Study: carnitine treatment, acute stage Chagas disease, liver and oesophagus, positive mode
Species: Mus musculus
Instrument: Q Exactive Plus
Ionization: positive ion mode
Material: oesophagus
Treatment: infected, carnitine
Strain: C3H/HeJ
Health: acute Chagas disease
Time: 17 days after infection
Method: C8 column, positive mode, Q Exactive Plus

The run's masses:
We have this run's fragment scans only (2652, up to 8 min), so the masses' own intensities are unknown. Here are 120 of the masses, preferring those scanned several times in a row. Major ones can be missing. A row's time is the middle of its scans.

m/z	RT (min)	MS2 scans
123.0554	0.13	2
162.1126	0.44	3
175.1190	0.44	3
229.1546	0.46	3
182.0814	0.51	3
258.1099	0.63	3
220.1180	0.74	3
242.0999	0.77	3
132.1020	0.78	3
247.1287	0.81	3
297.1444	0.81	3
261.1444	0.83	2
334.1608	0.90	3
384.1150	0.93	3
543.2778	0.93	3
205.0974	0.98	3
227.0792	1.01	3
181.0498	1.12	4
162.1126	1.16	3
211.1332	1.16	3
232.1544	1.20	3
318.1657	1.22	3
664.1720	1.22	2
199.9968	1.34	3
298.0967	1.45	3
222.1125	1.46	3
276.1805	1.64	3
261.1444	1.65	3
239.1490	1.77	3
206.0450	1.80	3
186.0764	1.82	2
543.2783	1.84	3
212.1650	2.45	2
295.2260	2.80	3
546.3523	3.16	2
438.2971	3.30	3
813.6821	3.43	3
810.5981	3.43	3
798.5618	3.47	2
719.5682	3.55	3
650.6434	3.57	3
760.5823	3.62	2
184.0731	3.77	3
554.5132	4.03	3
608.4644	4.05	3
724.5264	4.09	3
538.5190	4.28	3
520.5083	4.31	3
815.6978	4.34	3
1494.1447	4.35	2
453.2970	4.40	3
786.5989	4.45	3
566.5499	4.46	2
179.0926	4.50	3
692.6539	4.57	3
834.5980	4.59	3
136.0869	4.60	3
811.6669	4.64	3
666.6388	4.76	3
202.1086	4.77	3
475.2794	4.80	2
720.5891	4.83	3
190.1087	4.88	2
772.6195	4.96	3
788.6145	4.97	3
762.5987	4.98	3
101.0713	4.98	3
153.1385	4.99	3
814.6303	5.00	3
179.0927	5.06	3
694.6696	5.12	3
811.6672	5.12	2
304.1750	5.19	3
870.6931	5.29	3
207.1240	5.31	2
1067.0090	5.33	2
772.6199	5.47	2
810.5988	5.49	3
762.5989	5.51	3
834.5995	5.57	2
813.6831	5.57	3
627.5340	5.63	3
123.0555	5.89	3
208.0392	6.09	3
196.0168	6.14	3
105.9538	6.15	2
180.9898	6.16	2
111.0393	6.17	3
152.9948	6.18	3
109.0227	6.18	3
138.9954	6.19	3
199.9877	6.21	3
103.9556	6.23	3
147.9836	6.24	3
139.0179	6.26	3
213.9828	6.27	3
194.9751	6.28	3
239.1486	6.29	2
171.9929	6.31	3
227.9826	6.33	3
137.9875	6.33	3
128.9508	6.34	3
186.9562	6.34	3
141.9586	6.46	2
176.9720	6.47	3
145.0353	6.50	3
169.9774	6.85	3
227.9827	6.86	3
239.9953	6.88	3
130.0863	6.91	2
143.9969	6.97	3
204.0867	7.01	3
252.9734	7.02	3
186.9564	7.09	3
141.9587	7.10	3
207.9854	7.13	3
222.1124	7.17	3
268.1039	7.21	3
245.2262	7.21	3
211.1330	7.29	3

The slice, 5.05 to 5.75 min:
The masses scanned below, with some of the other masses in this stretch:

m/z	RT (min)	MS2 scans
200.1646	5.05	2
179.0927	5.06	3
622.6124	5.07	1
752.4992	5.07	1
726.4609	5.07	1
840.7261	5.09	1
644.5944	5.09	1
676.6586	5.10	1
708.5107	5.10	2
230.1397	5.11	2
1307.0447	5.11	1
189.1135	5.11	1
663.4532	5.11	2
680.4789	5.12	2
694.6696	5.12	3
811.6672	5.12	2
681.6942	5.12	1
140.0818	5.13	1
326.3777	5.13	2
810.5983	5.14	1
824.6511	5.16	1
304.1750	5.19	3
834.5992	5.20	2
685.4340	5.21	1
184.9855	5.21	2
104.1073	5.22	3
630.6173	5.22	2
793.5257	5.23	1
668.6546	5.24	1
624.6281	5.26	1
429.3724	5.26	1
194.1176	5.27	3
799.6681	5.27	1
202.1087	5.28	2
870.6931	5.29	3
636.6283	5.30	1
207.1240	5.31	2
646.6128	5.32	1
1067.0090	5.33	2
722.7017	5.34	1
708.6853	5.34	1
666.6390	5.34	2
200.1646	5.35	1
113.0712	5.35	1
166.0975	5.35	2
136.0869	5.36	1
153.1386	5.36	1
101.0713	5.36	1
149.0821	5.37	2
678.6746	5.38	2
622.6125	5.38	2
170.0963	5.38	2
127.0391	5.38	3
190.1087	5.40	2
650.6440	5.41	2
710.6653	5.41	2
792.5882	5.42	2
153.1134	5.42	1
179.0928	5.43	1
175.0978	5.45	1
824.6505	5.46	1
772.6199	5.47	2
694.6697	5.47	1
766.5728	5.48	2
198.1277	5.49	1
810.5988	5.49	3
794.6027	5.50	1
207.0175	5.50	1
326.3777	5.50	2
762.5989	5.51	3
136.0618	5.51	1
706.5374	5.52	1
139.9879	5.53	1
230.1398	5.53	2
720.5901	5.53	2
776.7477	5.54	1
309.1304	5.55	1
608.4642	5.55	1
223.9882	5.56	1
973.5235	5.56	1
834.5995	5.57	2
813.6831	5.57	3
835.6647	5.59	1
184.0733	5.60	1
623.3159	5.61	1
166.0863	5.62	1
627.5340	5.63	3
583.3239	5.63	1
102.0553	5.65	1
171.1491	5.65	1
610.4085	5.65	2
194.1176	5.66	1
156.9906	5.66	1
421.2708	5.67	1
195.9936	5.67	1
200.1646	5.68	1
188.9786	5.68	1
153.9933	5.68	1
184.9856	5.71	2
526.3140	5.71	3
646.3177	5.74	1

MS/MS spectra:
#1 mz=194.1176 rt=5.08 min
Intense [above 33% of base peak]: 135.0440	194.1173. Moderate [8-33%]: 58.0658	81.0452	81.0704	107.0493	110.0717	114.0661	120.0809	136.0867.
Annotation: Likely formula C11H15NO2 ([M+H]+, ion C11H16NO2+).
Annotated peaks: 194.1173: C11H16NO2+ (precursor) | 135.0440: C8H7O2+ (C3H9N lost) | 120.0809: C8H10N+ (C3H6O2 lost) | 107.0493: C7H7O+ (C4H9NO lost) | 81.0704: C6H9+ (C5H7NO2 lost) | 58.0658: C3H8N+ (C8H8O2 lost)

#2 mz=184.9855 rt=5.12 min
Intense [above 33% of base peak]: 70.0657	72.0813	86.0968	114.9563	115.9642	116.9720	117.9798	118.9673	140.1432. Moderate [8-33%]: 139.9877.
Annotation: Likely inorganic or metal-containing ion. A better scan would help confirm this.

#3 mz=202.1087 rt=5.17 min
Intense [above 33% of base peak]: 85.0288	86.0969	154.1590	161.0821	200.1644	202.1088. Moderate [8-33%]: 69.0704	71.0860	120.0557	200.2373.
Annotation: Best ion formula, uncertain: C10H12N5+. A better scan would help confirm this.

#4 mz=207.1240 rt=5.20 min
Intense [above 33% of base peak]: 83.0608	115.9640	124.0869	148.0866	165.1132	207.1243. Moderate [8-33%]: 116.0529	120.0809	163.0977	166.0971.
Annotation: Best ion formula, uncertain: C10H15N4O+.
Annotated peaks: 207.1243: C10H15N4O+ (precursor) | 166.0971: C8H12N3O+ (C2H3N lost) | 165.1132: C8H13N4+ (C2H2O lost) | 163.0977: C8H11N4+ (C2H4O lost) | 148.0866: C8H10N3+ (C2H5NO lost) | 124.0869: C6H10N3+ (C4H5NO lost) | 120.0809: C8H10N+ (C2H5N3O lost) | 83.0608: C4H7N2+ (C6H8N2O lost)

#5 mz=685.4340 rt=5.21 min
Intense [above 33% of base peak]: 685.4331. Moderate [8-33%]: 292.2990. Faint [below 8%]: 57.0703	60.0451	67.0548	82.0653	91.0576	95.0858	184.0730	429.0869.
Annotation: Ion formula C42H63NaO4P+; adduct and structure open. This ion alone may not settle the call.

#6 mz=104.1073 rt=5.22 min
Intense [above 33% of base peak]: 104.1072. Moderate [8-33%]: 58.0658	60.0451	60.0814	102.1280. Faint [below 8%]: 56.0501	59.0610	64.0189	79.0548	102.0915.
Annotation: Best ion formula, uncertain: C5H14NO+.
Annotated peaks: 104.1072: C5H14NO+ (precursor) | 60.0814: C3H10N+ (C2H4O lost) | 60.0451: C2H6NO+ (C3H8 lost) | 58.0658: C3H8N+ (C2H6O lost) | 56.0501: C3H6N+

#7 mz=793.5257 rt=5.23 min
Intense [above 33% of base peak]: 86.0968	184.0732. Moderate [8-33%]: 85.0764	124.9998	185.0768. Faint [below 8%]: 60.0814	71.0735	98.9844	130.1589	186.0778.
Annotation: By mass alone: 130.1589 C8H20N+, 86.0968 C5H12N+, 85.0764 C4H9N2+, 60.0814 C3H10N+.

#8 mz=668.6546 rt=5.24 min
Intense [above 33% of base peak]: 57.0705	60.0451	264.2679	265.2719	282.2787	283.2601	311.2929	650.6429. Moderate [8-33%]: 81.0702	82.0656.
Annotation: Likely the lipid Cer 42:0;O3 (C42H85NO4, [M+H]+).
Annotated peaks: 650.6429: C42H84NO3+ (H2O lost) | 282.2787: C18H36NO+ | 264.2679: C18H34N+ | 82.0656: C5H8N+ | 81.0702: C6H9+ | 60.0451: C2H6NO+ | 57.0705: C4H9+

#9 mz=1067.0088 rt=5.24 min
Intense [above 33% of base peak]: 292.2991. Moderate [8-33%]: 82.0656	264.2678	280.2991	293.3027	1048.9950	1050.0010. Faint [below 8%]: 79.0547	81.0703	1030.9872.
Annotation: Likely formula C70H131NO5 ([M+H]+, ion C70H132NO5+). Class: Fatty Acyls.
Structure candidates for C70H131NO5 [M+H]+, most likely first: CCCCCCCCC=CCCCCCCCCCC(=O)OCCCCCCCCCCCC=CCC=CCCCCCCCCCCCCCC(=O)NC(CO)C(O)C=CCCCCCCCCCCCCCCC: 0.09 | CCCCCCCCC=CCCCCCCCCCCCC(=O)OCCCCCCCCCCCC=CCC=CCCCCCCCCCCCC(=O)NC(CO)C(O)C=CCCCCCCCCCCCCCCC: 0.07 | CCCCCC=CCC=CCCCCCCCC(=O)OCCCCCCCCCCCCCCC=CCCCCCCCCCCCCCCCC(=O)NC(CO)C(O)C=CCCCCCCCCCCCCCCC: 0.06 | something else: 0.78
Annotated peaks: 1030.9872: C70H128NO3+ (2 H2O lost) | 292.2991: C20H38N+ | 280.2991: C19H38N+ | 264.2678: C18H34N+ | 82.0656: C5H8N+ | 81.0703: C6H9+ | 79.0547: C6H7+

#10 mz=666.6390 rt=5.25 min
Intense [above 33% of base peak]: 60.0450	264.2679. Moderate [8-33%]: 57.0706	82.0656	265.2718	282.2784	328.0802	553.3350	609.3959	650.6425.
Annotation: Likely formula C42H83NO4 ([M+H]+, ion C42H84NO4+). Class: Sphingolipids.
Annotated peaks: 282.2784: C18H36NO+ | 264.2679: C18H34N+ | 82.0656: C5H8N+ | 60.0450: C2H6NO+ | 57.0706: C4H9+

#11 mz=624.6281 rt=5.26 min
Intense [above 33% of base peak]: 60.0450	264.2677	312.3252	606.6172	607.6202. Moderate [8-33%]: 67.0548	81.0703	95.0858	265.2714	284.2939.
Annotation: Tentatively the lipid Cer 40:0;O2 (C40H81NO3, [M+H]+).
Annotated peaks: 606.6172: C40H80NO2+ (H2O lost) | 312.3252: C20H42NO+ | 284.2939: C18H38NO+ | 264.2677: C18H34N+ | 95.0858: C7H11+ | 81.0703: C6H9+ | 67.0548: C5H7+ | 60.0450: C2H6NO+

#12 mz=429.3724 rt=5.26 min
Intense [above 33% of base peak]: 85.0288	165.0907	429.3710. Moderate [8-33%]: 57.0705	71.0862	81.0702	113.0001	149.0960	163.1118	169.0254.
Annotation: Ion formula C29H49O2+; adduct and structure open. Class: Prenol lipids. A better scan would help confirm this.
Structure candidates for C29H48O2 [M+H]+, most likely first: Cc1c(C)c2c(c(C)c1O)CCC(C)(C=CCC(C)CCCC(C)CCCC(C)C)O2: 0.23 | something else: 0.77
Annotated peaks: 429.3710: C29H49O2+ (precursor) | 165.0907: C10H13O2+ | 163.1118: C11H15O+ | 149.0960: C10H13O+ | 85.0288: C4H5O2+ | 81.0702: C6H9+ | 71.0862: C5H11+ | 57.0705: C4H9+

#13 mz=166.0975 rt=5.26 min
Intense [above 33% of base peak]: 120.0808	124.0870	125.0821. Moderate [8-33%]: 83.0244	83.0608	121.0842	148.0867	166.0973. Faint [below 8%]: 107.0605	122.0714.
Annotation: Likely formula C8H11N3O ([M+H]+, ion C8H12N3O+).

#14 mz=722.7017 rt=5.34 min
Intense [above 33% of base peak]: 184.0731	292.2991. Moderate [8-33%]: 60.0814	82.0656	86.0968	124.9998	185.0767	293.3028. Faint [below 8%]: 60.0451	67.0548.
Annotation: By mass alone: 86.0968 C5H12N+, 82.0656 C5H8N+, 67.0548 C5H7+, 60.0814 C3H10N+, 60.0451 C2H6NO+.

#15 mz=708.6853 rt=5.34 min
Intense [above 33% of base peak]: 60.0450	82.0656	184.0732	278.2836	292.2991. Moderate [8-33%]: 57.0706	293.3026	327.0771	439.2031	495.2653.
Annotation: By mass alone: 82.0656 C5H8N+, 60.0450 C2H6NO+, 57.0706 C4H9+.

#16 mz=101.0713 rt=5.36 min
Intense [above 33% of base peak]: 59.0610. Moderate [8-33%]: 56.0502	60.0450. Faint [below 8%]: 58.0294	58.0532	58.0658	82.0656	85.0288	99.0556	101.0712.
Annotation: Likely formula C4H8N2O ([M+H]+, ion C4H9N2O+).
Annotated peaks: 101.0712: C4H9N2O+ (precursor) | 60.0450: C2H6NO+ (C2H3N lost) | 59.0610: C2H7N2+ (C2H2O lost) | 58.0658: C3H8N+ (HNCO lost) | 58.0294: C2H4NO+ (C2H5N lost) | 56.0502: C3H6N+ (CH3NO lost)

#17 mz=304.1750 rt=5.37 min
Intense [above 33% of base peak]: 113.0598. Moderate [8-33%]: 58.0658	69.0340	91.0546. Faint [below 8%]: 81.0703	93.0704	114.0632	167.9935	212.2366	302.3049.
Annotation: [M+NH4]+ of C14H22O6; a weak lead is C=C(C)C(=O)OCCOCCOCCOC(=O)C(=C)C or something close to it.
Structure candidates for C14H22O6 [M+NH4]+, most likely first: C=C(C)C(=O)OCCOCCOCCOC(=O)C(=C)C: 0.34 | something else: 0.66
Annotated peaks: 113.0598: C6H9O2+ (C8H17NO4 lost) | 93.0704: C7H9+ | 91.0546: C7H7+ | 81.0703: C6H9+ | 69.0340: C4H5O+

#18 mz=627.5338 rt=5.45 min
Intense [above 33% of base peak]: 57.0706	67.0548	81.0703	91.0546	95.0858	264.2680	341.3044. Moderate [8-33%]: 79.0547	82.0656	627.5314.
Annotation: Best ion formula, uncertain: C41H71O4+. This spectrum alone may not be enough to confirm it.
Annotated peaks: 627.5314: C41H71O4+ (precursor) | 341.3044: C21H41O3+ | 95.0858: C7H11+ | 91.0546: C7H7+ | 81.0703: C6H9+ | 79.0547: C6H7+ | 67.0548: C5H7+ | 57.0706: C4H9+

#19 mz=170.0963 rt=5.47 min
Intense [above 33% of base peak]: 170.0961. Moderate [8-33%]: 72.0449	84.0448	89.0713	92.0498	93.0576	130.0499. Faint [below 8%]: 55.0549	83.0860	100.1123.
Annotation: Ion formula C12H12N+; adduct and structure open.

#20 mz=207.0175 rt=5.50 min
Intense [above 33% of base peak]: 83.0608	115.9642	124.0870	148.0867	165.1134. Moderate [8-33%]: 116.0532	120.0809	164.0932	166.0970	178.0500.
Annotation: Likely inorganic or metal-containing ion. A better scan would help confirm this.

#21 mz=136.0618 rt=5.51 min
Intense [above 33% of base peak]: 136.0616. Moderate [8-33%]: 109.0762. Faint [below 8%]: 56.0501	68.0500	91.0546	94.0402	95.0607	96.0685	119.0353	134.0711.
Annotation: Ion formula C5H6N5+; adduct and structure open.

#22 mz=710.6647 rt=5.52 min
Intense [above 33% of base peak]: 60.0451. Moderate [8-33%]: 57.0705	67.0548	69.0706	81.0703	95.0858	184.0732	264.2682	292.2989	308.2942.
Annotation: Likely the lipid Cer 44:1;O4 (C44H87NO5, [M+H]+).
Annotated peaks: 308.2942: C20H38NO+ | 264.2682: C18H34N+ | 95.0858: C7H11+ | 81.0703: C6H9+ | 69.0706: C5H9+ | 67.0548: C5H7+ | 60.0451: C2H6NO+ | 57.0705: C4H9+

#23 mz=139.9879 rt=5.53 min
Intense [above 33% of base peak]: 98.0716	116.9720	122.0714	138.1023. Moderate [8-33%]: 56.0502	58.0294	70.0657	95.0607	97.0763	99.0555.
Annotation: Not annotated.

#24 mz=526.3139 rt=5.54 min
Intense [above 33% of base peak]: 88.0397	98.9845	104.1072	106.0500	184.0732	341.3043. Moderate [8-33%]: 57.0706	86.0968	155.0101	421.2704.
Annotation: Tentatively the lipid LPS 18:0 (C24H48NO9P, [M+H]+).
Annotated peaks: 421.2704: C21H42O6P+ (C3H7NO3 lost) | 341.3043: C21H41O3+ (C3H8NO6P lost) | 184.0732: C5H15NO4P+ | 155.0101: C3H8O5P+ | 106.0500: C3H8NO3+ | 104.1072: C5H14NO+ | 98.9845: H4O4P+ | 88.0397: C3H6NO2+ | 86.0968: C5H12N+ | 57.0706: C4H9+

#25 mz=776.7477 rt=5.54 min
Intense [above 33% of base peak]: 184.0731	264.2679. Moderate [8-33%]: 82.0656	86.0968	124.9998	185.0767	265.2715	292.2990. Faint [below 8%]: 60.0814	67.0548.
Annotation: By mass alone: 86.0968 C5H12N+, 82.0656 C5H8N+, 67.0548 C5H7+, 60.0814 C3H10N+.

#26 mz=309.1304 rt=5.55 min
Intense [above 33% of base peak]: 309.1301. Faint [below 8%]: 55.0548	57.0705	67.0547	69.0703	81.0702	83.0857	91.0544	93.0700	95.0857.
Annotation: Best ion formula, uncertain: C14H22NaO6+. This ion alone may not settle the call.
Annotated peaks: 309.1301: C14H22NaO6+ (precursor) | 95.0857: C7H11+ | 93.0700: C7H9+ | 91.0544: C7H7+ | 83.0857: C6H11+ | 81.0702: C6H9+ | 69.0703: C5H9+ | 67.0547: C5H7+ | 57.0705: C4H9+ | 55.0548: C4H7+

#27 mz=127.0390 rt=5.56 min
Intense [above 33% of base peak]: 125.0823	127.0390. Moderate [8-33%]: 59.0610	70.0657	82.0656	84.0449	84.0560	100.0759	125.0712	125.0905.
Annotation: No confident match or formula.

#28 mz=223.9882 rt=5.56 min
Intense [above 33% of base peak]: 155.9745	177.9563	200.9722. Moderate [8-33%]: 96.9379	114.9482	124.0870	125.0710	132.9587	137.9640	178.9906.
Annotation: Likely inorganic or metal-containing ion.

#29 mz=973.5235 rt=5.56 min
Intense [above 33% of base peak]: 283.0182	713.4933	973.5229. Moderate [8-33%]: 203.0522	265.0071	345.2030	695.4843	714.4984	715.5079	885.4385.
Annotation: [M+Na]+ of C47H83O17P; a weak lead is CCCCCCCCCCCCCCCCCC(=O)OCC(COP(=O)(O)OC1C(O)C(O)C(O)C(O)C1O)OC(=O)CCCC=CCC1C2CC(OO2)C1C=CC(CCCCC)OO or something close to it.
Structure candidates for C47H83O17P [M+Na]+, most likely first: CCCCCCCCCCCCCCCCCC(=O)OCC(COP(=O)(O)OC1C(O)C(O)C(O)C(O)C1O)OC(=O)CCCC=CCC1C2CC(OO2)C1C=CC(CCCCC)OO: 0.42 | CCC=CCC(O)C=CC1OC(O)CC(O)C1CC=CCCCC(=O)OC(COC(=O)CCCCCCCCCCCCCCCCC)COP(=O)(O)OC1C(O)C(O)C(O)C(O)C1O: 0.06 | something else: 0.52
Annotated peaks: 973.5229: C47H83NaO17P+ (precursor) | 885.4385: C42H71NaO16P+ (C5H12O lost) | 283.0182: C6H13NaO9P+ | 203.0522: C6H12NaO6+

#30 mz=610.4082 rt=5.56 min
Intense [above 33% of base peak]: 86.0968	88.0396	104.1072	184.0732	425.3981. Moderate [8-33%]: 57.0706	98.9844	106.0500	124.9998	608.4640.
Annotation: Tentatively the lipid LPS 24:0 (C30H60NO9P, [M+H]+).
Annotated peaks: 425.3981: C27H53O3+ (C3H8NO6P lost) | 184.0732: C5H15NO4P+ | 124.9998: C2H6O4P+ | 106.0500: C3H8NO3+ | 104.1072: C5H14NO+ | 98.9844: H4O4P+ | 88.0396: C3H6NO2+ | 86.0968: C5H12N+ | 57.0706: C4H9+

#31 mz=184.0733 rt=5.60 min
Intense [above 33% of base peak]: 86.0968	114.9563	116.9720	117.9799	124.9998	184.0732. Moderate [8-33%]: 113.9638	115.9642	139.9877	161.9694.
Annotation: Ion formula C5H15NO4P+; adduct and structure open. May be an in-source fragment. Some main peaks are unassigned, so the spectrum may be mixed.

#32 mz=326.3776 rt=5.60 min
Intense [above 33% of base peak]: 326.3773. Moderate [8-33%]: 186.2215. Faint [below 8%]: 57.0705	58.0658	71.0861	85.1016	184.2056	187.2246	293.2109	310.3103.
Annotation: Likely Didecyl-dimethylammonium, CCCCCCCCCC[N+](C)(C)CCCCCCCCCC or a close isomer (C22H48N, [M]+). Class: Organonitrogen compounds.
Annotated peaks: 326.3773: C22H48N+ (precursor) | 186.2215: C12H28N+ (C10H20 lost) | 184.2056: C12H26N+ (C10H22 lost) | 85.1016: C6H13+ | 71.0861: C5H11+ | 58.0658: C3H8N+ | 57.0705: C4H9+

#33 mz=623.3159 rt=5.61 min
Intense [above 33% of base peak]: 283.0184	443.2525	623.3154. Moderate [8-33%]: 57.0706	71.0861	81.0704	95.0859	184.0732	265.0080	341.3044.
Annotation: Precursor loses C6H12O6 to 443.2525. By mass alone: 95.0859 C7H11+, 81.0704 C6H9+, 71.0861 C5H11+, 57.0706 C4H9+.

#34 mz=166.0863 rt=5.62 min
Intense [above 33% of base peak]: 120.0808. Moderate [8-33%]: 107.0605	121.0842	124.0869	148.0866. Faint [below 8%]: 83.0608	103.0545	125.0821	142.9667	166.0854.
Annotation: [M+H]+ of C9H11NO2, probably Phenylalanine, NC(Cc1ccccc1)C(=O)O. Class: Carboxylic acids and derivatives.
Structure candidates for C9H11NO2 [M+H]+, most likely first: Phenylalanine, NC(Cc1ccccc1)C(=O)O: 0.88 | something else: 0.12
Annotated peaks: 166.0854: C9H12NO2+ (precursor) | 120.0808: C8H10N+ phenylalanine immonium | 103.0545: C8H7+ (CH5NO2 lost)

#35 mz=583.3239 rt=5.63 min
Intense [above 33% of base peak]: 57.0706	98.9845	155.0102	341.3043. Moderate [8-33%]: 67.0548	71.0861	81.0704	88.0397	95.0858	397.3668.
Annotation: Likely the lipid LPI 18:0 (C27H53O12P, [M+H-H2O]+).
Annotated peaks: 397.3668: C25H49O3+ (C2H3O8P lost) | 341.3043: C21H41O3+ | 155.0102: C3H8O5P+ | 98.9845: H4O4P+ | 95.0858: C7H11+ | 81.0704: C6H9+ | 71.0861: C5H11+ | 67.0548: C5H7+ | 57.0706: C4H9+

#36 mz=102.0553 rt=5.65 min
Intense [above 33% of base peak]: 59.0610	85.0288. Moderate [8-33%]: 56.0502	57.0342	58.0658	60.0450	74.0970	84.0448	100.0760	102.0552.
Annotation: Likely formula C4H7NO2 ([M+H]+, ion C4H8NO2+).
Structure candidates for C4H7NO2 [M+H]+, most likely first: Acetoacetamide, CC(=O)CC(N)=O: 0.19 | something else: 0.81
Annotated peaks: 102.0552: C4H8NO2+ (precursor) | 85.0288: C4H5O2+ (NH3 lost) | 84.0448: C4H6NO+ (H2O lost) | 60.0450: C2H6NO+ (C2H2O lost) | 58.0658: C3H8N+ (CO2 lost) | 57.0342: C3H5O+ (CH3NO lost) | 56.0502: C3H6N+ (CH2O2 lost)

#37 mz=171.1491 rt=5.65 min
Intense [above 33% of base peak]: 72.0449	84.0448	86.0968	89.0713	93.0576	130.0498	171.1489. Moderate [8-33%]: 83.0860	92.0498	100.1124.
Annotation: Best ion formula, uncertain: C9H19N2O+.
Annotated peaks: 171.1489: C9H19N2O+ (precursor) | 100.1124: C6H14N+ (C3H5NO lost) | 93.0576: C6H7N+• | 92.0498: C6H6N+ | 89.0713: C3H9N2O+ (C6H10 lost) | 86.0968: C5H12N+ (C4H7NO lost) | 84.0448: C4H6NO+ (C5H13N lost) | 83.0860: C6H11+ (C3H8N2O lost) | 72.0449: C3H6NO+ (C6H13N lost)

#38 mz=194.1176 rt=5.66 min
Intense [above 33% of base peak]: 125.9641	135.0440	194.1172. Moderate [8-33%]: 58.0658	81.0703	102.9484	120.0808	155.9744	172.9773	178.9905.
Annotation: Best ion formula, uncertain: C11H16NO2+.
Annotated peaks: 194.1172: C11H16NO2+ (precursor) | 135.0440: C8H7O2+ (C3H9N lost) | 120.0808: C8H10N+ (C3H6O2 lost) | 81.0703: C6H9+ (C5H7NO2 lost) | 58.0658: C3H8N+ (C8H8O2 lost)

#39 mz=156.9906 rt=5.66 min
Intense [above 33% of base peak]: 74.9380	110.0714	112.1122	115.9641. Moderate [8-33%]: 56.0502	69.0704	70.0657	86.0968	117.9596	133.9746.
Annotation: Likely inorganic or metal-containing ion. A better scan would help confirm this.

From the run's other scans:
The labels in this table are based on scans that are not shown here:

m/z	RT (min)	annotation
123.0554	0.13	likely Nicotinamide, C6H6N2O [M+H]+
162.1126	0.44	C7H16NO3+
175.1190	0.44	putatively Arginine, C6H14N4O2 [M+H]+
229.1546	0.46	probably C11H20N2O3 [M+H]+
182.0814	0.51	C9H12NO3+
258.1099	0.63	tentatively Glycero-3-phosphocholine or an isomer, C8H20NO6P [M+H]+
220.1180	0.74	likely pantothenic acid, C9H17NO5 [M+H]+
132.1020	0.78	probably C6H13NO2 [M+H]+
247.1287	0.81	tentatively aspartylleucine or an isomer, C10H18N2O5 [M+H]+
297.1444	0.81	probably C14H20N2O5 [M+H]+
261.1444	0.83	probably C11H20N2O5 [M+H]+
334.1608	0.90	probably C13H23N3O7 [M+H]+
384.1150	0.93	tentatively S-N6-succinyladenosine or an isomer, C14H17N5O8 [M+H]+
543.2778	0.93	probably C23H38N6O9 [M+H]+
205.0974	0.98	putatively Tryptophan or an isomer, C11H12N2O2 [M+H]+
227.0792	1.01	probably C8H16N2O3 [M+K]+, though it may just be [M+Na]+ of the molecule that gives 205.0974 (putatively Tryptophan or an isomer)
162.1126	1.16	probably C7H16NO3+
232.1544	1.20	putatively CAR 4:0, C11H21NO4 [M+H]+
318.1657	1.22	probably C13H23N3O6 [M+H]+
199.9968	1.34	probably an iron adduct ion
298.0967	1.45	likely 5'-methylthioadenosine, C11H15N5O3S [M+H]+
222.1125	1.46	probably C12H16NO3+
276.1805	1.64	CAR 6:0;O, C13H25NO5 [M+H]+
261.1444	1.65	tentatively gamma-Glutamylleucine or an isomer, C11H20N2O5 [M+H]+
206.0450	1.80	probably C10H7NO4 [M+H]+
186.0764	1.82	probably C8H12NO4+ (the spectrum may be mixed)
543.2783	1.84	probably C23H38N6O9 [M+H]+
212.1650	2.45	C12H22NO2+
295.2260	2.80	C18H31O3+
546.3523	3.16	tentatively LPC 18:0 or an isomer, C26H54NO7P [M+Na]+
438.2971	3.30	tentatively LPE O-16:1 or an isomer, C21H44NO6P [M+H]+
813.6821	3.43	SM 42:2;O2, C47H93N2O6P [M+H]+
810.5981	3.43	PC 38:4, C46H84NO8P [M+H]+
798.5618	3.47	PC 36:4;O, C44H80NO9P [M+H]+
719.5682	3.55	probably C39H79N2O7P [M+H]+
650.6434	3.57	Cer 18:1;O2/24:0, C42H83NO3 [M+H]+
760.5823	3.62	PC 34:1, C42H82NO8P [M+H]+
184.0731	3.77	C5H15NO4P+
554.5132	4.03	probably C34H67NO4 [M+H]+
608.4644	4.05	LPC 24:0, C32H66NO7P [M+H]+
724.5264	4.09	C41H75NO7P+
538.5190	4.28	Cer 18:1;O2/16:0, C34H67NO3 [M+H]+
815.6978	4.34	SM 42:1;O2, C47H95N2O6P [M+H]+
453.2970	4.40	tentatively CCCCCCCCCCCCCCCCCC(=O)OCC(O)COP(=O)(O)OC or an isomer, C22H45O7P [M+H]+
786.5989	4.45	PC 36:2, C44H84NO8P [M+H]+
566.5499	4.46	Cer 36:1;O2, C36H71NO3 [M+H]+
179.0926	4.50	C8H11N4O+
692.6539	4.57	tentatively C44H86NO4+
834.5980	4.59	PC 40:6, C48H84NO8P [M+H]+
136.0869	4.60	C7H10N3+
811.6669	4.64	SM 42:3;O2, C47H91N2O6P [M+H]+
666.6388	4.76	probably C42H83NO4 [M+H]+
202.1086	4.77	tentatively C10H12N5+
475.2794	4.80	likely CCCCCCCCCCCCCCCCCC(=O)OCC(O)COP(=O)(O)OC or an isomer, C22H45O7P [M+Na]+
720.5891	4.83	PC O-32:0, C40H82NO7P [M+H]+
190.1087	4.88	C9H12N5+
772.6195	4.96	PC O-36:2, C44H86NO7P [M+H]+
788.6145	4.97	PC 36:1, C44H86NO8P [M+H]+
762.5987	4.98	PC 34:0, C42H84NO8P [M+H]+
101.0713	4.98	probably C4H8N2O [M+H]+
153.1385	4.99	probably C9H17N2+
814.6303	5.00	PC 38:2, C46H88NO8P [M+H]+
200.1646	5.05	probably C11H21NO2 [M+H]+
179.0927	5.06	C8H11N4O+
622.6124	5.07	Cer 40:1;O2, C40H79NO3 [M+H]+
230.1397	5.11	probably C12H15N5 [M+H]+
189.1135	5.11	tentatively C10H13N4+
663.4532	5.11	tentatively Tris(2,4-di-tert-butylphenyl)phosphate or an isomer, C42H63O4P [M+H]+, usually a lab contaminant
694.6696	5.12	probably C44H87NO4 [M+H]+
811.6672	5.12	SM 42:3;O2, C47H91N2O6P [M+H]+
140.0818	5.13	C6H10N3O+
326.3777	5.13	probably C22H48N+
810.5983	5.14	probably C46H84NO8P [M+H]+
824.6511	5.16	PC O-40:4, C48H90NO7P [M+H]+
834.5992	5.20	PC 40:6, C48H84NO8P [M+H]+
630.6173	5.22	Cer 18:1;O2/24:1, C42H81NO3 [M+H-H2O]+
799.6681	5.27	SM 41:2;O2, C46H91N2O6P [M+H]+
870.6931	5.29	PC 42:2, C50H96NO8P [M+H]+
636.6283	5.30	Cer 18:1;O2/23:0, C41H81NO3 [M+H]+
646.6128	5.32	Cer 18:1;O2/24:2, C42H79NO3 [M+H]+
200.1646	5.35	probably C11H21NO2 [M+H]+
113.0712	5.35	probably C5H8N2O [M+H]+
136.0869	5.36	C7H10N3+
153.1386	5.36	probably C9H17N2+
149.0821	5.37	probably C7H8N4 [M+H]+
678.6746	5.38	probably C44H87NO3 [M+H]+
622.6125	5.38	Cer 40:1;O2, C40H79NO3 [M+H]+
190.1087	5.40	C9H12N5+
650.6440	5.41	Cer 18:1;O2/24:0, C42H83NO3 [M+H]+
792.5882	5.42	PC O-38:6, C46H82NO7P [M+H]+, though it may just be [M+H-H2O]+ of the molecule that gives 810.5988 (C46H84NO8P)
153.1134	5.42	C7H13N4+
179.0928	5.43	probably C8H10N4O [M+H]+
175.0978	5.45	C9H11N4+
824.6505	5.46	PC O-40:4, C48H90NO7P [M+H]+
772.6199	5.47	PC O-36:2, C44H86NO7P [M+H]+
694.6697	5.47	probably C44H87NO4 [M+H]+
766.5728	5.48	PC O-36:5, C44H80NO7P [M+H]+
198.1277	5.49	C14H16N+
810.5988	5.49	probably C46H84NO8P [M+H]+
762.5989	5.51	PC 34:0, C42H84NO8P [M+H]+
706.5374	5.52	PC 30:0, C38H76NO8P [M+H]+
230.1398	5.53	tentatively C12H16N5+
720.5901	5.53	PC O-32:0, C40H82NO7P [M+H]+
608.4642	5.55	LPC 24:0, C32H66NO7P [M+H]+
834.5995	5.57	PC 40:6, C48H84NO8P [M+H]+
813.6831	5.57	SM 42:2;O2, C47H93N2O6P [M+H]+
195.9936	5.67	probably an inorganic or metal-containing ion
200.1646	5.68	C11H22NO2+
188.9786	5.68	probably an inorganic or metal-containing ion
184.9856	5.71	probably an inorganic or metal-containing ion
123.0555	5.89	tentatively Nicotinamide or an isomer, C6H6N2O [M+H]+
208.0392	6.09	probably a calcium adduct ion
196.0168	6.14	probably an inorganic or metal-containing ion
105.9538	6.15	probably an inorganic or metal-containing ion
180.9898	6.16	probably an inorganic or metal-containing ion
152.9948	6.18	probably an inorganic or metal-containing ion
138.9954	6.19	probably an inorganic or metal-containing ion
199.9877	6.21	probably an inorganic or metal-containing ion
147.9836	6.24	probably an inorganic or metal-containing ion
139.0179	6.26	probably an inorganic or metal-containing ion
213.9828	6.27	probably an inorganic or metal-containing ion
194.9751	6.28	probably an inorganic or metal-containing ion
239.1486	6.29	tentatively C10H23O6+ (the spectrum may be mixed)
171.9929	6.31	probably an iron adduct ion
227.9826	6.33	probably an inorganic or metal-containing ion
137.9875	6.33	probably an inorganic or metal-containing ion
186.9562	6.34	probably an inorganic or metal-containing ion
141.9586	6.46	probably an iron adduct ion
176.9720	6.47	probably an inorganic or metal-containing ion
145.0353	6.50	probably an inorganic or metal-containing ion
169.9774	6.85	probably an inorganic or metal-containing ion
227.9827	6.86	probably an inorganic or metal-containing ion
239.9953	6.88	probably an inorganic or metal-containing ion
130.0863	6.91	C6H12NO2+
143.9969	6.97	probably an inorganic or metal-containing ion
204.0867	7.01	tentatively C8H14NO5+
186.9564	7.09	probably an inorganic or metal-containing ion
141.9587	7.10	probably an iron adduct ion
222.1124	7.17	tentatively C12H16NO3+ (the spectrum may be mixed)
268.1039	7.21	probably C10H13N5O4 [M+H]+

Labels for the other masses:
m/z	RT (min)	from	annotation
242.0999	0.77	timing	probably [M+Na]+ of the molecule that gives 220.1180 (likely pantothenic acid)
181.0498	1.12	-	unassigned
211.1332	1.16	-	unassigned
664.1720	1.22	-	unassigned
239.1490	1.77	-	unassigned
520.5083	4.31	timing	probably [M+H-H2O]+ of the molecule that gives 538.5190 (Cer 18:1;O2/16:0)
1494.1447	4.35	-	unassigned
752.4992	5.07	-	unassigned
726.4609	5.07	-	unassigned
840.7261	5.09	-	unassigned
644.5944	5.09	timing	probably [M+Na]+ of the molecule that gives 622.6124 (Cer 40:1;O2)
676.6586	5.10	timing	probably [M+H-H2O]+ of the molecule that gives 694.6696 (C44H87NO4)
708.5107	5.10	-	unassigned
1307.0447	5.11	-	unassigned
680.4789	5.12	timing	probably [M+NH4]+ of the molecule that gives 663.4532 (tentatively Tris(2,4-di-tert-butylphenyl)phosphate or an isomer), usually a lab contaminant
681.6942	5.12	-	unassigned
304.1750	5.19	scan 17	tentatively C=C(C)C(=O)OCCOCCOCCOC(=O)C(=C)C or an isomer, C14H22O6 [M+NH4]+, usually a lab contaminant
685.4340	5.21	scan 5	probably C42H63NaO4P+
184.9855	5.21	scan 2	probably an inorganic or metal-containing ion
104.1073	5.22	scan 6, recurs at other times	tentatively C5H14NO+ (perhaps background, or a peak's tail)
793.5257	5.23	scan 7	unassigned
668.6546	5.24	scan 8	likely Cer 42:0;O3, C42H85NO4 [M+H]+
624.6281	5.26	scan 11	tentatively Cer 40:0;O2, C40H81NO3 [M+H]+
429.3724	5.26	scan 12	probably C29H49O2+
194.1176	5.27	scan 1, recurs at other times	probably C11H15NO2 [M+H]+ (perhaps background, or a peak's tail)
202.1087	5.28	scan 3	tentatively C10H12N5+
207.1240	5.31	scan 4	tentatively C10H15N4O+
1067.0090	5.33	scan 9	probably C70H131NO5 [M+H]+
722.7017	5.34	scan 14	unassigned
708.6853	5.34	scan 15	unassigned
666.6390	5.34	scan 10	probably C42H83NO4 [M+H]+
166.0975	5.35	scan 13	probably C8H11N3O [M+H]+
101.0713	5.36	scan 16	probably C4H8N2O [M+H]+
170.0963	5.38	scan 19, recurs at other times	probably C12H12N+ (perhaps background, or a peak's tail)
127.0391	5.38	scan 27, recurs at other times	unassigned (perhaps background, or a peak's tail)
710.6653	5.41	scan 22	likely Cer 44:1;O4, C44H87NO5 [M+H]+
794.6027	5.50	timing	probably [M+Na]+ of the molecule that gives 772.6199 (PC O-36:2)
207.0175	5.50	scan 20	probably an inorganic or metal-containing ion
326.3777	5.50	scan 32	likely Didecyl-dimethylammonium or an isomer, C22H48N [M]+, usually a lab contaminant
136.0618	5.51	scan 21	probably C5H6N5+
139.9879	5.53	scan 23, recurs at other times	unassigned (perhaps background, or a peak's tail)
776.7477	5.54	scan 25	unassigned
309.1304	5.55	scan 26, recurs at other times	tentatively C14H22NaO6+ (perhaps background, or a peak's tail)
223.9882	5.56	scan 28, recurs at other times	probably an inorganic or metal-containing ion (perhaps background, or a peak's tail)
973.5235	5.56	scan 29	tentatively CCCCCCCCCCCCCCCCCC(=O)OCC(COP(=O)(O)OC1C(O)C(O)C(O)C(O)C1O)OC(=O)CCCC=CCC1C2CC(OO2)C1C=CC(CCCCC)OO or an isomer, C47H83O17P [M+Na]+
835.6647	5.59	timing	probably [M+Na]+ of the molecule that gives 813.6831 (SM 42:2;O2)
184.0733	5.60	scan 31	probably C5H15NO4P+ (the spectrum may be mixed)
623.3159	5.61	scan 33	unassigned
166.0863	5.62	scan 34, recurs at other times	likely Phenylalanine, C9H11NO2 [M+H]+ (perhaps background, or a peak's tail)
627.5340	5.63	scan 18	tentatively C41H71O4+
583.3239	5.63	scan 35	likely LPI 18:0, C27H53O12P [M+H-H2O]+
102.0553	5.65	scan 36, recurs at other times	probably C4H7NO2 [M+H]+ (perhaps background, or a peak's tail)
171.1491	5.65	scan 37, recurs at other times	tentatively C9H19N2O+ (perhaps background, or a peak's tail)
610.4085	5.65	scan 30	tentatively LPS 24:0, C30H60NO9P [M+H]+
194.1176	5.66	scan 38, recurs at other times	tentatively C11H16NO2+ (perhaps background, or a peak's tail)
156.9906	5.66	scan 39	probably an inorganic or metal-containing ion
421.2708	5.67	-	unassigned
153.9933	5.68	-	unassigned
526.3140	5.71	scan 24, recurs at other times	tentatively LPS 18:0, C24H48NO9P [M+H]+ (perhaps background, or a peak's tail)
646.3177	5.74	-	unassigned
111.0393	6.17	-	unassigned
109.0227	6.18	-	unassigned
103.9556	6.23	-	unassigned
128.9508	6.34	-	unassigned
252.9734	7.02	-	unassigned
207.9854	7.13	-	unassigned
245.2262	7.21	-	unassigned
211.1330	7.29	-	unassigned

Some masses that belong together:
- At 0.74 min, 2 masses probably come from one molecule, likely pantothenic acid (C9H17NO5): 220.1180 [M+H]+ and 242.0999 [M+Na]+.
- At 4.28 min, 2 masses probably come from one molecule, Cer 18:1;O2/16:0 (C34H67NO3): 538.5190 [M+H]+ and 520.5083 [M+H-H2O]+.
- At 5.07 min, 2 masses probably come from one molecule, Cer 40:1;O2 (C40H79NO3): 622.6124 [M+H]+ and 644.5944 [M+Na]+.
- At 5.11 min, 2 masses probably come from one molecule, tentatively Tris(2,4-di-tert-butylphenyl)phosphate or an isomer (C42H63O4P), usually a lab contaminant: 663.4532 [M+H]+ and 680.4789 [M+NH4]+.
- At 5.12 min, 2 masses probably come from one molecule, C44H87NO4: 694.6696 [M+H]+ and 676.6586 [M+H-H2O]+.
- At 5.47 min, 2 masses probably come from one molecule, PC O-36:2 (C44H86NO7P): 772.6199 [M+H]+ and 794.6027 [M+Na]+.
- At 5.57 min, 2 masses probably come from one molecule, SM 42:2;O2 (C47H93N2O6P): 813.6831 [M+H]+ and 835.6647 [M+Na]+.